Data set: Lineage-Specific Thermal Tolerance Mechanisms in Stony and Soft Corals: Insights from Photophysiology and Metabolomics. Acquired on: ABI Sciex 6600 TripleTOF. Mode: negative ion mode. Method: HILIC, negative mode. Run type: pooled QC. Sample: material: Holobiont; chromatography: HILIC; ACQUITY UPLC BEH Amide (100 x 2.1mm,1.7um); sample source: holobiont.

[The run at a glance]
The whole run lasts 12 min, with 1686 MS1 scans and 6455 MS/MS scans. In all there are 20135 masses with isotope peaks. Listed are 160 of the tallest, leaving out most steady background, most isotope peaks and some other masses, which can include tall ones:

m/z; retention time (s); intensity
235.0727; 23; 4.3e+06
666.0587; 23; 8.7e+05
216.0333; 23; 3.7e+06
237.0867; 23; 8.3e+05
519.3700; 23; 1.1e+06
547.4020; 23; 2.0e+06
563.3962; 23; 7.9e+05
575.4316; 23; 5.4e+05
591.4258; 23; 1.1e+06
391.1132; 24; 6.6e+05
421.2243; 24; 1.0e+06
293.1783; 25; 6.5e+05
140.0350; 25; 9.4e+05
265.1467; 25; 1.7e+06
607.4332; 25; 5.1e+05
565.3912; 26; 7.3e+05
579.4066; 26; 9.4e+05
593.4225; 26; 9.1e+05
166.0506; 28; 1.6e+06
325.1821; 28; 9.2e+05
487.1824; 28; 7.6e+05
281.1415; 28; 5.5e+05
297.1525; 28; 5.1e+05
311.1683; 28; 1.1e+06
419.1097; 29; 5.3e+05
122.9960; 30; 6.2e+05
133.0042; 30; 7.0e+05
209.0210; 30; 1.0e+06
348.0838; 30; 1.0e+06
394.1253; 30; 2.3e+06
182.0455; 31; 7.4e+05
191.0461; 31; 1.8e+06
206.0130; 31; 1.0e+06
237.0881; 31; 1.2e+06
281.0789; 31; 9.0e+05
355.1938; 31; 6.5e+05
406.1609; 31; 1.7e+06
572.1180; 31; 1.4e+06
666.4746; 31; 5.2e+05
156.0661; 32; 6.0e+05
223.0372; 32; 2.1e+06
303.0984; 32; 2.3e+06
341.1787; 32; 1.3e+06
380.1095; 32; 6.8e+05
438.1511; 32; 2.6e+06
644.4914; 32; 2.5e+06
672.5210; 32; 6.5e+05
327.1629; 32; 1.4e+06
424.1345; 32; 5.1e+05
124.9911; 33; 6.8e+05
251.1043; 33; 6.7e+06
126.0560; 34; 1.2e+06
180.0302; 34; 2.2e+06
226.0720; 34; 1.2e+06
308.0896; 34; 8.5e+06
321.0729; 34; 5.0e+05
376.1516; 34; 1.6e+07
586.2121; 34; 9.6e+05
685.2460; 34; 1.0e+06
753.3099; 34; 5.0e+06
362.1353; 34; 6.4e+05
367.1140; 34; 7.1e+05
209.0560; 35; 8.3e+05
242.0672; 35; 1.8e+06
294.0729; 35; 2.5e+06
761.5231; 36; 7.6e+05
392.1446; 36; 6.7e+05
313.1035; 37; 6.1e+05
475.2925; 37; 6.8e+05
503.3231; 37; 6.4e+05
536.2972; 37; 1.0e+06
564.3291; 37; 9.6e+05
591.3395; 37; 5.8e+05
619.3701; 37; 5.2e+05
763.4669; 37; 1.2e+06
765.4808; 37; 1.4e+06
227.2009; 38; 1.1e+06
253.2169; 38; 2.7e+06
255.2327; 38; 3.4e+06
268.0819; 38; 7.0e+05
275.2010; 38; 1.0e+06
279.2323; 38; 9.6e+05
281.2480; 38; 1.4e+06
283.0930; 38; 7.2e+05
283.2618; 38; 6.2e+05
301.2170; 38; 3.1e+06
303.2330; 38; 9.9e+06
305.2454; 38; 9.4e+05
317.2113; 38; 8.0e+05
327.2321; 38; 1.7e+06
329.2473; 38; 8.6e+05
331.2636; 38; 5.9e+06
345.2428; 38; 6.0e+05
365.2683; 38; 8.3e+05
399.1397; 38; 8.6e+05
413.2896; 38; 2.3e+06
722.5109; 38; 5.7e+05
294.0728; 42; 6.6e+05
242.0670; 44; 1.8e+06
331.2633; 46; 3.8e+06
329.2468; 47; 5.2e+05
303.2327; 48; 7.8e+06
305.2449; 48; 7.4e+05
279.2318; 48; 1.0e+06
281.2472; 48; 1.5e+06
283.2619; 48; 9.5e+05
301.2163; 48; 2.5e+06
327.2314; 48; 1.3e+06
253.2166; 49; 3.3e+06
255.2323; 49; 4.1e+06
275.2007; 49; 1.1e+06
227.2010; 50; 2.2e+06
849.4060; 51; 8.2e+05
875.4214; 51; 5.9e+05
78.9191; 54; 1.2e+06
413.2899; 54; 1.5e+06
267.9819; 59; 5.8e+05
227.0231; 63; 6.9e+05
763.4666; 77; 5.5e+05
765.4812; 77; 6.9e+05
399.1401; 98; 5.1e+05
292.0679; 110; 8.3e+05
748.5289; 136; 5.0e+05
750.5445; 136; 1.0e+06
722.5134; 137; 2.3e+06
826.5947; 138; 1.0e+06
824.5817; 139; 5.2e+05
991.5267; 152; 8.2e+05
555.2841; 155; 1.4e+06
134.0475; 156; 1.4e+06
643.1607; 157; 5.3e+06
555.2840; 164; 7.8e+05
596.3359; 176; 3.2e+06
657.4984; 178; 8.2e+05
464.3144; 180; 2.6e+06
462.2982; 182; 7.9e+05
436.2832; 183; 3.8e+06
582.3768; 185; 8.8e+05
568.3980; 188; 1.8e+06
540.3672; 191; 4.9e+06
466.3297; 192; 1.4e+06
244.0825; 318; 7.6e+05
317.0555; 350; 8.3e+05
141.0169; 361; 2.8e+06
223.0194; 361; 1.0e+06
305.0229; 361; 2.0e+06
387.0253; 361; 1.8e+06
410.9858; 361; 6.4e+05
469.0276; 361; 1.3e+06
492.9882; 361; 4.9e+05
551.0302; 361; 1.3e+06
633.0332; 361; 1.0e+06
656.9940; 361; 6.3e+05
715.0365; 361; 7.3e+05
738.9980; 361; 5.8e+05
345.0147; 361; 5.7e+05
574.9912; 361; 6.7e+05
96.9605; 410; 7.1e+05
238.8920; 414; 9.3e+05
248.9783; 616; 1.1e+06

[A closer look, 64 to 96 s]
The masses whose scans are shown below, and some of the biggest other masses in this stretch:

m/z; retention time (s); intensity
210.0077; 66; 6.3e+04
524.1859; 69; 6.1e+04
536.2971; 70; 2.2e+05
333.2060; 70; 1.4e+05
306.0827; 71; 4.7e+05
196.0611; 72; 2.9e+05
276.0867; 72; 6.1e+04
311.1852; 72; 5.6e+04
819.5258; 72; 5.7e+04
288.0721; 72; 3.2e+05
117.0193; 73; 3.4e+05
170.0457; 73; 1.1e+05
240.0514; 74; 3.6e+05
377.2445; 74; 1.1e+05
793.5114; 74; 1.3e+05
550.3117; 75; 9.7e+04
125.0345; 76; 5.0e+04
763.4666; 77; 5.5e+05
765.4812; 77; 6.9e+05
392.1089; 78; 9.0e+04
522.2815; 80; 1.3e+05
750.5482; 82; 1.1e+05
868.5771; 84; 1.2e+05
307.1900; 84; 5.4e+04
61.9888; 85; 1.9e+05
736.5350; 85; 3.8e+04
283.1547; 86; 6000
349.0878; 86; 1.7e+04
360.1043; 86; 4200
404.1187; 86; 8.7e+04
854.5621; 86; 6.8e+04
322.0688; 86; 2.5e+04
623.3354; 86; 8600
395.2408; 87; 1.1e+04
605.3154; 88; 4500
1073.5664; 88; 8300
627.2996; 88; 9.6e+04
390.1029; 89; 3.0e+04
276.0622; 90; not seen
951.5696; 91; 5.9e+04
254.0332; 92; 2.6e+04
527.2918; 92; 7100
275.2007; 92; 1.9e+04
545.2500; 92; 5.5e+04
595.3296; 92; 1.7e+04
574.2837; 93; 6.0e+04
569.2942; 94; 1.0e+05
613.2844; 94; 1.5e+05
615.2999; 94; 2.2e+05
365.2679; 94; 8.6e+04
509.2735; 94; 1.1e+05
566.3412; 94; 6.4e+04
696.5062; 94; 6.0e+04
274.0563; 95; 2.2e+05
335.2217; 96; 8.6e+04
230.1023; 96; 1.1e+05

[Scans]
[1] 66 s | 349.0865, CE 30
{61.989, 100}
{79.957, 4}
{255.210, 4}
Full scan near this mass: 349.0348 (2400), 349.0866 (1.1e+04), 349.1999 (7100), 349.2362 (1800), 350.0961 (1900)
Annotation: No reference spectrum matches. Tentative formulas, best first: C16H17N2O5S-, score 0.47; C12H17N2O10-, score 0.15. The spectrum may be mixed.

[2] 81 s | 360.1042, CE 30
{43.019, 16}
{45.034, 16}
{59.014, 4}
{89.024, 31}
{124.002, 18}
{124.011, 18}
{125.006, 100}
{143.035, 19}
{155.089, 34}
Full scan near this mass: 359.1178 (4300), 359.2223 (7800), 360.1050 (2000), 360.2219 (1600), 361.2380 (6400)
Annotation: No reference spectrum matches. Tentative formulas, best first: C14H22N3O4S2-, score 0.17. Low-mass fragments fit 89.024 C3H5O3-, 45.034 C2H5O-, 43.019 C2H3O-. The spectrum may be mixed.

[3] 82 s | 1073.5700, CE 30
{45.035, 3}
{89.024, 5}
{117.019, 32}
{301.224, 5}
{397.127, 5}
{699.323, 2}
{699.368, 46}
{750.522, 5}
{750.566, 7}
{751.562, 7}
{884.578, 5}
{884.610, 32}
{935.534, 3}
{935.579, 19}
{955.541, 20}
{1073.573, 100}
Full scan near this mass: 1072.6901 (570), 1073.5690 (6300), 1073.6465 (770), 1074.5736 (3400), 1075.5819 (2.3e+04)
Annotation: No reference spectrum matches. No formula scored well. Low-mass fragments fit 89.024 C3H5O3-, 45.035 C2H5O-.

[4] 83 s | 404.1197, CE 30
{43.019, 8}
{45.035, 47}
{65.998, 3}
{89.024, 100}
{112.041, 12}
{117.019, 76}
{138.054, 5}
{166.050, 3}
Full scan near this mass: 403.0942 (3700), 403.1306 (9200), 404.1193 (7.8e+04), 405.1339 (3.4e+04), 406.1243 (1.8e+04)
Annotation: Fragments: 117.019 C4H5O4-, 89.024 C3H5O3-, 45.035 C2H5O-. Ion formula probably C16H22NO11-.

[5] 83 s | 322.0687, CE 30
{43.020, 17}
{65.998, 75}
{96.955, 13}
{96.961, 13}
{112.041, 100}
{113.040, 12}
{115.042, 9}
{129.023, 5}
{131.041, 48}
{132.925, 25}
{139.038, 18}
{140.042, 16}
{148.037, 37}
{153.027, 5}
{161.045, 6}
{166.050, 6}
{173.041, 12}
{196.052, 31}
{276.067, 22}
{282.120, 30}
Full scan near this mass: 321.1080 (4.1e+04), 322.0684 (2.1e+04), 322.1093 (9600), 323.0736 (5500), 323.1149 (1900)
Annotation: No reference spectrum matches. Tentative formulas, best first: C14H16N3O2S2-, score 0.43. Low-mass fragments fit 113.040 C9H5-, 112.041 C5H6NO2-, 43.020 C2H3O-.

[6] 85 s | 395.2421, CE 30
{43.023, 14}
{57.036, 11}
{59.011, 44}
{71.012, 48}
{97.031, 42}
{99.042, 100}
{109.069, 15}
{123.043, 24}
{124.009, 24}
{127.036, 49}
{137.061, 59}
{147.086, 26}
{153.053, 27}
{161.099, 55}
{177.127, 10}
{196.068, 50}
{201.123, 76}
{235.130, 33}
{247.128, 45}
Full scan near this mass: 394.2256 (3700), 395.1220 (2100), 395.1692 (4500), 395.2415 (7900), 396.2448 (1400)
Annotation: Ion formula probably C22H35O6-. This scan alone may not settle the call. Much of the strong signal is not assigned to this ion.

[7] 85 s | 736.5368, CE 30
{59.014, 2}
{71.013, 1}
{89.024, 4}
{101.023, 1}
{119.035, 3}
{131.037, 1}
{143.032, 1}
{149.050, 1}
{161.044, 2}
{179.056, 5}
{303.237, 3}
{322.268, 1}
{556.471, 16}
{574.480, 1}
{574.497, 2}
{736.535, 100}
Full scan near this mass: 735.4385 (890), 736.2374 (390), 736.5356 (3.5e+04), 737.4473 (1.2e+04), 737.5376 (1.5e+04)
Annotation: Peaks explained: 574.497 C40H64NO-, 556.471 C36H62NO3-, 179.056 C6H11O6-, 119.035 C4H7O4-, 89.024 C3H5O3-, 59.014 C2H3O2-. Ion formula probably C42H74NO9-.

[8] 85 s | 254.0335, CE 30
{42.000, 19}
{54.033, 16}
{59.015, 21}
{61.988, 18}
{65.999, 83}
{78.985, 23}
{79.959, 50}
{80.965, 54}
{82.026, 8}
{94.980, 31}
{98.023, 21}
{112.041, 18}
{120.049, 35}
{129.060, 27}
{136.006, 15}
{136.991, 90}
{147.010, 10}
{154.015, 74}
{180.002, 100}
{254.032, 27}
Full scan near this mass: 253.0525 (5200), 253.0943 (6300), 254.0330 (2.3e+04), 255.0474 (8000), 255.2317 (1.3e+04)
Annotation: Fragment formulas: 154.015 C6H4NO4-, 136.991 C3H5O4S-, 65.999 C3NO-. Ion formula probably C7H12NO7S-.

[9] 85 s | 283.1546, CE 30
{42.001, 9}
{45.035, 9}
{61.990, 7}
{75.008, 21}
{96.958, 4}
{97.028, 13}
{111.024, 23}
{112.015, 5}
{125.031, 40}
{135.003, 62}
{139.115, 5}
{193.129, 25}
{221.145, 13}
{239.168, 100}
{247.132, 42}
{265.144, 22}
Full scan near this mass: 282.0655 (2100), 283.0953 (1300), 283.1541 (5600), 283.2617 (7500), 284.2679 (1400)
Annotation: Assigned product ions: 265.144 C15H21O4-, 247.132 C15H19O3-. Ion formula probably C15H23O5-. The spectrum may be mixed.

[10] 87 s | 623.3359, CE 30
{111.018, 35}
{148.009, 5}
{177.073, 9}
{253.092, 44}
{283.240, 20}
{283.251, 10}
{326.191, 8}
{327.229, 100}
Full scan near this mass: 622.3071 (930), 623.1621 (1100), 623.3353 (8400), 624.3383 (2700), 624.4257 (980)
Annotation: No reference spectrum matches. Tentative formulas, best first: C32H51N2O8S-, score 0.09.

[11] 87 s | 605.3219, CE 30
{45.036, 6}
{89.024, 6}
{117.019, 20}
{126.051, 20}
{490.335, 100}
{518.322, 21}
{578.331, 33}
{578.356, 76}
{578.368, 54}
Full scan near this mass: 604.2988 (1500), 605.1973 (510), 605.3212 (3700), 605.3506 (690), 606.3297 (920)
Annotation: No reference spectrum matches. No formula scored well. Low-mass fragments fit 89.024 C3H5O3-, 45.036 C2H5O-.

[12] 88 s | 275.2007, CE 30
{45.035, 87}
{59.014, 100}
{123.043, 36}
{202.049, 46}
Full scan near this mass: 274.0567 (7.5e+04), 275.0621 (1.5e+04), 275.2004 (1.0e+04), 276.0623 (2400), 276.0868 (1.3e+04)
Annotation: Ion formula probably C18H27O2-. This scan alone may not settle the call. The spectrum may be mixed.

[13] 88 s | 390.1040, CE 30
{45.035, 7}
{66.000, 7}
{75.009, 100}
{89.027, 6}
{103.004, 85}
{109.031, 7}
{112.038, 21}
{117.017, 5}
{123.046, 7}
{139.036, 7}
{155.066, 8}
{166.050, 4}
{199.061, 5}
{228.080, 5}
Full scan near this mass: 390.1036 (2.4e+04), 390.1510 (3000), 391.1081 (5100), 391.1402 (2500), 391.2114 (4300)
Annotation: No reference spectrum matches. No formula scored well. Low-mass fragments fit 103.004 C3H3O4-, 75.009 C2H3O3-, 45.035 C2H5O-.

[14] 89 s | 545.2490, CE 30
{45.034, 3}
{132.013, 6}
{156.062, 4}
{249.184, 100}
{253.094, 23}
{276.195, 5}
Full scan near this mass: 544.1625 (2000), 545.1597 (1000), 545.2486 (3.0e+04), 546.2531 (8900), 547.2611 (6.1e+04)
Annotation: A weak lead: MGMG 18:5, C27H42O9, [M+Cl]-. Another ion of the same compound would help confirm this.

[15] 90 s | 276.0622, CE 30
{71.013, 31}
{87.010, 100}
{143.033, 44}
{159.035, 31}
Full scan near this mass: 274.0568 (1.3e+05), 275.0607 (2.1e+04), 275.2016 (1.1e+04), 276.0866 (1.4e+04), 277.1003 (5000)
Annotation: Assigned ions: 87.010 C3H3O3-, 71.013 C3H3O2-. Ion formula probably C12H10N3O5-.

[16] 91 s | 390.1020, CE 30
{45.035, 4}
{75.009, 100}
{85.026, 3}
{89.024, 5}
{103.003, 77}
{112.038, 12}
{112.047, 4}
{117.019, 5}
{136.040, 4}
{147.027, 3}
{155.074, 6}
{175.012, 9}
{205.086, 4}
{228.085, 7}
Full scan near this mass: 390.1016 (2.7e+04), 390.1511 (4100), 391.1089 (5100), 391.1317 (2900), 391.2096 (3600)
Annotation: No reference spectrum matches. No formula scored well. Low-mass fragments fit 103.003 C3H3O4-, 75.009 C2H3O3-.

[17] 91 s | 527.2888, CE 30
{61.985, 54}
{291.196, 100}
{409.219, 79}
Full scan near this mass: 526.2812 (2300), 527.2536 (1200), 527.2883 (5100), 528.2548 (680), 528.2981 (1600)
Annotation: Ion formula probably C27H43O10-. Another ion of the same compound would help confirm this.

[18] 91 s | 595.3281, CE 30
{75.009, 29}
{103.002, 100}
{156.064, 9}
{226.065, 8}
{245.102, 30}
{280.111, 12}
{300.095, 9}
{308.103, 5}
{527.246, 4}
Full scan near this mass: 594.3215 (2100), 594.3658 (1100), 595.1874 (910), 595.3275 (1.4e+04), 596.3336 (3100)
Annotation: Ion formula probably C28H52O11P-. Another ion of the same compound would help confirm this. Much of the strong signal is not assigned to this ion.

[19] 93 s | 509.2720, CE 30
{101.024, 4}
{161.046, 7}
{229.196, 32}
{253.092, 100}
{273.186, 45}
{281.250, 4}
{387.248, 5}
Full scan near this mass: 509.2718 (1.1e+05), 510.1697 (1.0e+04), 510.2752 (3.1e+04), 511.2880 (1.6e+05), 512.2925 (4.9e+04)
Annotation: Appears at about the same time as scan 14, and the two masses fit one molecule, C27H42O9, as [M+Cl]- there and [M-H]- here. Fragment formulas: 273.186 C18H25O2-, 253.092 C9H17O8-, 229.196 C17H25-, 161.046 C6H9O5-. Likely the lipid MGMG 18:5 (C27H42O9, [M-H]-).

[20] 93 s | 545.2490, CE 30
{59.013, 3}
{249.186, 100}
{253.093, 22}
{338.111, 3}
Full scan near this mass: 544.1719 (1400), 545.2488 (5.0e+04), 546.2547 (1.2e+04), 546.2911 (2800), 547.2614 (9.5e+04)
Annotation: Appears at about the same time as scan 19, and together they fit one molecule, C27H42O9, as [M-H]- there and [M+Cl]- here. A weak lead: MGMG 18:5, C27H42O9, [M+Cl]-. Another ion of the same compound would help confirm this.

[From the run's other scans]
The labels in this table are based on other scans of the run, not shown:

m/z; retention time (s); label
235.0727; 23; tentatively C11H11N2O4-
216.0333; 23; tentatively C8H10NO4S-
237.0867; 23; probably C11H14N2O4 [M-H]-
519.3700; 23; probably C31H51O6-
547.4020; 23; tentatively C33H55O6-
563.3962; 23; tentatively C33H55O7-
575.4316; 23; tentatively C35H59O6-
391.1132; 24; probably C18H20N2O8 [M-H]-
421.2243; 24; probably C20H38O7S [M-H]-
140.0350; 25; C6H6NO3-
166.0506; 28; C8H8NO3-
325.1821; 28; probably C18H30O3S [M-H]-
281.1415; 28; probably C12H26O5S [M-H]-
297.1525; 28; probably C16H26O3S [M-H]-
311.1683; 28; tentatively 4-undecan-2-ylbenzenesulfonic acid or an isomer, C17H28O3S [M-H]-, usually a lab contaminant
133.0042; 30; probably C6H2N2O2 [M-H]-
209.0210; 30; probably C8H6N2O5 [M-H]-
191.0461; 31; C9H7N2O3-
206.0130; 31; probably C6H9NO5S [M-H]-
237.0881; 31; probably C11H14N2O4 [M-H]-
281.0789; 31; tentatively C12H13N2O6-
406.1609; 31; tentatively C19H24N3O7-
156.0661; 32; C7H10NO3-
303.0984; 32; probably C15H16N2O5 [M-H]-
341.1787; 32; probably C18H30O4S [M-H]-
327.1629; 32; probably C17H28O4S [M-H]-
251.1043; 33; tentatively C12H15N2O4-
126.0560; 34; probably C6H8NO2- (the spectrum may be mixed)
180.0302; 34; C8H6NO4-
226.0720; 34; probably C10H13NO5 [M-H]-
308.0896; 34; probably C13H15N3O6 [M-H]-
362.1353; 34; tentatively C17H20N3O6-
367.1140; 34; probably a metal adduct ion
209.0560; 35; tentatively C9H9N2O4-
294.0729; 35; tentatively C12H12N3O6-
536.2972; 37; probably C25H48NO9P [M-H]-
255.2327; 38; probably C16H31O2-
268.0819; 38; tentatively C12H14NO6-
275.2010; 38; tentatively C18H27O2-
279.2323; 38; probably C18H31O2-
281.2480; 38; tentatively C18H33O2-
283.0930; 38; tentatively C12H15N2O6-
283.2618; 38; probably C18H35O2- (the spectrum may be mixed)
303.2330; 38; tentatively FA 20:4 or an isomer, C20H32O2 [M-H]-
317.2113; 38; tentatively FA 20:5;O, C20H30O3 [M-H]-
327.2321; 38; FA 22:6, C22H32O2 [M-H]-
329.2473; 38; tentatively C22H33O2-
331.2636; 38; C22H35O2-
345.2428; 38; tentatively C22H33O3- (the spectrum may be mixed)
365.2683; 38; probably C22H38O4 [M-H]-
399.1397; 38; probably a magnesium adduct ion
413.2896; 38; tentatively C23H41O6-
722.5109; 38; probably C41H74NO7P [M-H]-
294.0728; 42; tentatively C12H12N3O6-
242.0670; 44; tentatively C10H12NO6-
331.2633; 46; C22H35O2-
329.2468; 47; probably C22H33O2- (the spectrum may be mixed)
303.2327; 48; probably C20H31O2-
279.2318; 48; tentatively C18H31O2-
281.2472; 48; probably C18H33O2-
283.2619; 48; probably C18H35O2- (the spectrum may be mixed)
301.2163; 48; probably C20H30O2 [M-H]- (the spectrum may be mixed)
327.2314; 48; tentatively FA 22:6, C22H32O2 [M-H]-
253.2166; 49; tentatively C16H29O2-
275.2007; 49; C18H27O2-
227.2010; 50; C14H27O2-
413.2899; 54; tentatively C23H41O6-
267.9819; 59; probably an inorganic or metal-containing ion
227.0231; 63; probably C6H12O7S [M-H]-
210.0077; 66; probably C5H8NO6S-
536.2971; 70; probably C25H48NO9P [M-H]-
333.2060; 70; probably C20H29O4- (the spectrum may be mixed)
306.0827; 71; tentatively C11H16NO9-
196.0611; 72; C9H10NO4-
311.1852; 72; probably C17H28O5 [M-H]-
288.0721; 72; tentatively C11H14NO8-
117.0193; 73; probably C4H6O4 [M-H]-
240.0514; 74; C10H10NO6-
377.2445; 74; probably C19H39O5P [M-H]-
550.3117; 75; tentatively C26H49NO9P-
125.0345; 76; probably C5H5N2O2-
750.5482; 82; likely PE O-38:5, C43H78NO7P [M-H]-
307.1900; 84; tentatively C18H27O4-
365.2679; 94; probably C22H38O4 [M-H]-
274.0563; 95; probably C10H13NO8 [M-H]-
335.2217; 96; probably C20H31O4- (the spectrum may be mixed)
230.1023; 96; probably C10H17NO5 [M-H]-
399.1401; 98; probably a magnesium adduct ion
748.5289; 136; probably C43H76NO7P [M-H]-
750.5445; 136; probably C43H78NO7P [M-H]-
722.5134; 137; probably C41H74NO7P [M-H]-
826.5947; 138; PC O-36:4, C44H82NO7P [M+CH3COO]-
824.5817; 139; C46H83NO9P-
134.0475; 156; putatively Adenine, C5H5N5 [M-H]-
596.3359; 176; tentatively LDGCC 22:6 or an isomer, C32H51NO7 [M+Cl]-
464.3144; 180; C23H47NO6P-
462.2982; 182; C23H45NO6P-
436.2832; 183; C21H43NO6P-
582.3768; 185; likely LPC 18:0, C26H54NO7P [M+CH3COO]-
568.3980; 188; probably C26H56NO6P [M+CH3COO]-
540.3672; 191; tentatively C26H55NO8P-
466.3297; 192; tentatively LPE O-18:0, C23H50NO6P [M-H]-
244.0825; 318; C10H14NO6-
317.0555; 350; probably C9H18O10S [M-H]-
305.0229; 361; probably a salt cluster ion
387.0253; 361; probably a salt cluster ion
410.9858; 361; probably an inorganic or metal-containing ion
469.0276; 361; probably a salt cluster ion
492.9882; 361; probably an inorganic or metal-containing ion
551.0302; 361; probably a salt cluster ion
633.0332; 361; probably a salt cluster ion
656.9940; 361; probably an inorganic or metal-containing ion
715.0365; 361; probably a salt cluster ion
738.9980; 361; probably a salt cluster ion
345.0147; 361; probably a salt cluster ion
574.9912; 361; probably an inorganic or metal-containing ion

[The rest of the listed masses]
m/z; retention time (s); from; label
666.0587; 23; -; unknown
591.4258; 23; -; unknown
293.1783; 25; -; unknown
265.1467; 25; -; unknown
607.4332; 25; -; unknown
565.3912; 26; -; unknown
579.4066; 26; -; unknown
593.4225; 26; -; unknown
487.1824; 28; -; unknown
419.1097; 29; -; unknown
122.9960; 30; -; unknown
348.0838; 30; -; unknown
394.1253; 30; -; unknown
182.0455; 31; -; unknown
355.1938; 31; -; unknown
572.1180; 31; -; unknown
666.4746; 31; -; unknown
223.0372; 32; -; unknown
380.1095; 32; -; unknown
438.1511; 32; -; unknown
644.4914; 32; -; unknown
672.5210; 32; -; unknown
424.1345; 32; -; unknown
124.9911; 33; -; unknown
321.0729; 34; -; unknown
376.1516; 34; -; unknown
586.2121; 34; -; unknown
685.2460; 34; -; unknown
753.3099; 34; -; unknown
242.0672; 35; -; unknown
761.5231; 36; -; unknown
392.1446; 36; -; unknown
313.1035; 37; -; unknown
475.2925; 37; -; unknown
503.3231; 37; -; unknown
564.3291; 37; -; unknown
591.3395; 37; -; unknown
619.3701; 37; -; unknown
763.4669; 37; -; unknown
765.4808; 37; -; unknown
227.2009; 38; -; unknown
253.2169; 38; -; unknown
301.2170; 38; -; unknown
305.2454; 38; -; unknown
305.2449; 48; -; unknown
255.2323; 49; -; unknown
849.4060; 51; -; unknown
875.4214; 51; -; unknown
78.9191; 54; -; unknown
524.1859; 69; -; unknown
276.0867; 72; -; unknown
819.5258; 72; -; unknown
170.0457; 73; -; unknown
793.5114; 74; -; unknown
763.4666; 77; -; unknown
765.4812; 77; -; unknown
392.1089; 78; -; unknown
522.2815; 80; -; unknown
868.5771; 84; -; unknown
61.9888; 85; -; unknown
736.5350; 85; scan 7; tentatively C42H74NO9-
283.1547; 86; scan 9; tentatively C15H23O5- (the spectrum may be mixed)
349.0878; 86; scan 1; unknown
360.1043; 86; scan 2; unknown
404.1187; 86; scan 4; tentatively C16H22NO11-
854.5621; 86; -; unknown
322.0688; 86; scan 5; unknown
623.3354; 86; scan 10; unknown
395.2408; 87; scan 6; tentatively C22H35O6- (the spectrum may be mixed)
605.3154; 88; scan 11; unknown
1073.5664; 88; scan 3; unknown
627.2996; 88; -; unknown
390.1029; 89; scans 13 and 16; unknown
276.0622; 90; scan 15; tentatively C12H10N3O5- (not in the survey scan, so doubtful)
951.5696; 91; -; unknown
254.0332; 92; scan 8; tentatively C7H12NO7S-
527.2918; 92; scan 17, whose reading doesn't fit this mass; unknown
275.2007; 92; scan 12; tentatively C18H27O2- (the spectrum may be mixed)
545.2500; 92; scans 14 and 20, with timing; probably [M+Cl]- of the molecule that gives 509.2735 (likely MGMG 18:5)
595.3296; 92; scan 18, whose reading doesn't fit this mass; unknown
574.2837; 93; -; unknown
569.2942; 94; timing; probably [M+CH3COO]- of the molecule that gives 509.2735 (likely MGMG 18:5)
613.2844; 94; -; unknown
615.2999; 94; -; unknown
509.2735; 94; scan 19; likely MGMG 18:5, C27H42O9 [M-H]-
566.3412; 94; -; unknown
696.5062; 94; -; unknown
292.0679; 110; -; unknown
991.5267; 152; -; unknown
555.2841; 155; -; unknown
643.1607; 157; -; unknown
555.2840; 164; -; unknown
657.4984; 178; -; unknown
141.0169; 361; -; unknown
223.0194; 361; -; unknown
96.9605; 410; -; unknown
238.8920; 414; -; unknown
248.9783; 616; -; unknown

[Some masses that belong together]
- At 94 s, 3 masses probably come from one molecule, likely MGMG 18:5 (C27H42O9): 509.2735 [M-H]-, 569.2942 [M+CH3COO]- and 545.2500 [M+Cl]-.